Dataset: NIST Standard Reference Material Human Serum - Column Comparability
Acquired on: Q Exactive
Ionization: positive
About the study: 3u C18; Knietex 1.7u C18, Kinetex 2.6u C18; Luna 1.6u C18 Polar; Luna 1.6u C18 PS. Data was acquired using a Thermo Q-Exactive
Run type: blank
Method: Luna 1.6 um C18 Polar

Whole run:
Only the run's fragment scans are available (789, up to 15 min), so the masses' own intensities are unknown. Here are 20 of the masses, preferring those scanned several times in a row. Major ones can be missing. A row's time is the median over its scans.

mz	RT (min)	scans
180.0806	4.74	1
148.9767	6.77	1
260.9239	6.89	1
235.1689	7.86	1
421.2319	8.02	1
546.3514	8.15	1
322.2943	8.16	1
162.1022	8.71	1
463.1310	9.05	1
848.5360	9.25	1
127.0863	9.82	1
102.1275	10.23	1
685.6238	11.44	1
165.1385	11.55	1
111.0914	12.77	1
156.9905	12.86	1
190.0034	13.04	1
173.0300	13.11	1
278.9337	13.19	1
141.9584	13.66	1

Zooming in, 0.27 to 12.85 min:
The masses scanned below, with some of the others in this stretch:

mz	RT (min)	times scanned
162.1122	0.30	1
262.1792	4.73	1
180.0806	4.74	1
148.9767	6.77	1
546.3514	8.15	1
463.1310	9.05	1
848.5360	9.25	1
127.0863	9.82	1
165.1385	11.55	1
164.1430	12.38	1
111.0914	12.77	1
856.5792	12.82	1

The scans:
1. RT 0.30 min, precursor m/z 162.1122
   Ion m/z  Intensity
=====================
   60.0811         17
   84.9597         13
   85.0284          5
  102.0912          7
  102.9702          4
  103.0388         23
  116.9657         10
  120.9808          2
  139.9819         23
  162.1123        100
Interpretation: The ion is C7H16NO3+.

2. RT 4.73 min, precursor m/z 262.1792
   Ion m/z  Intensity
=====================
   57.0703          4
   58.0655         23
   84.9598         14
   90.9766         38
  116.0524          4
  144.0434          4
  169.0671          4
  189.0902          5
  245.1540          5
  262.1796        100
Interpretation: Neutral losses: NH3 to 245.1540.

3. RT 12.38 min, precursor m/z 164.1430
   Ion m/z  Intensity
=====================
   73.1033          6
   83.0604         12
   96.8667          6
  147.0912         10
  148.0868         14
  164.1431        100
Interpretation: Ion formula probably C11H18N+.

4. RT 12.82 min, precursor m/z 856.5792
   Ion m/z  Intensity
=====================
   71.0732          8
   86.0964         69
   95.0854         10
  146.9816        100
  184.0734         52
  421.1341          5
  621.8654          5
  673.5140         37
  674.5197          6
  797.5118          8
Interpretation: A weak lead: PC 40:6, C48H84NO8P, [M+Na]+.
Fragment ions:
- 86.0964 = C5H12N+
- 95.0854 = C7H11+
- 146.9816 = C2H5NaO4P+
- 797.5118 = C45H75NaO8P+ (loss of C3H9N)

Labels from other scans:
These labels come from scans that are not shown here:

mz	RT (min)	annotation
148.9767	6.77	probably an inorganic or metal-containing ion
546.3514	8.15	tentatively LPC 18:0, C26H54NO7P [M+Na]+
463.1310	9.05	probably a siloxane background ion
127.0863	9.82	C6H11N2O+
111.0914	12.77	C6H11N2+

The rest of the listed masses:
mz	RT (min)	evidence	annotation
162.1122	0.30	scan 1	probably C7H16NO3+
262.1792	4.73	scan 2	no label
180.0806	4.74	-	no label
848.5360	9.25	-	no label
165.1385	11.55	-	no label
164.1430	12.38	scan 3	tentatively C11H18N+
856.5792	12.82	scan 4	tentatively PC 40:6, C48H84NO8P [M+Na]+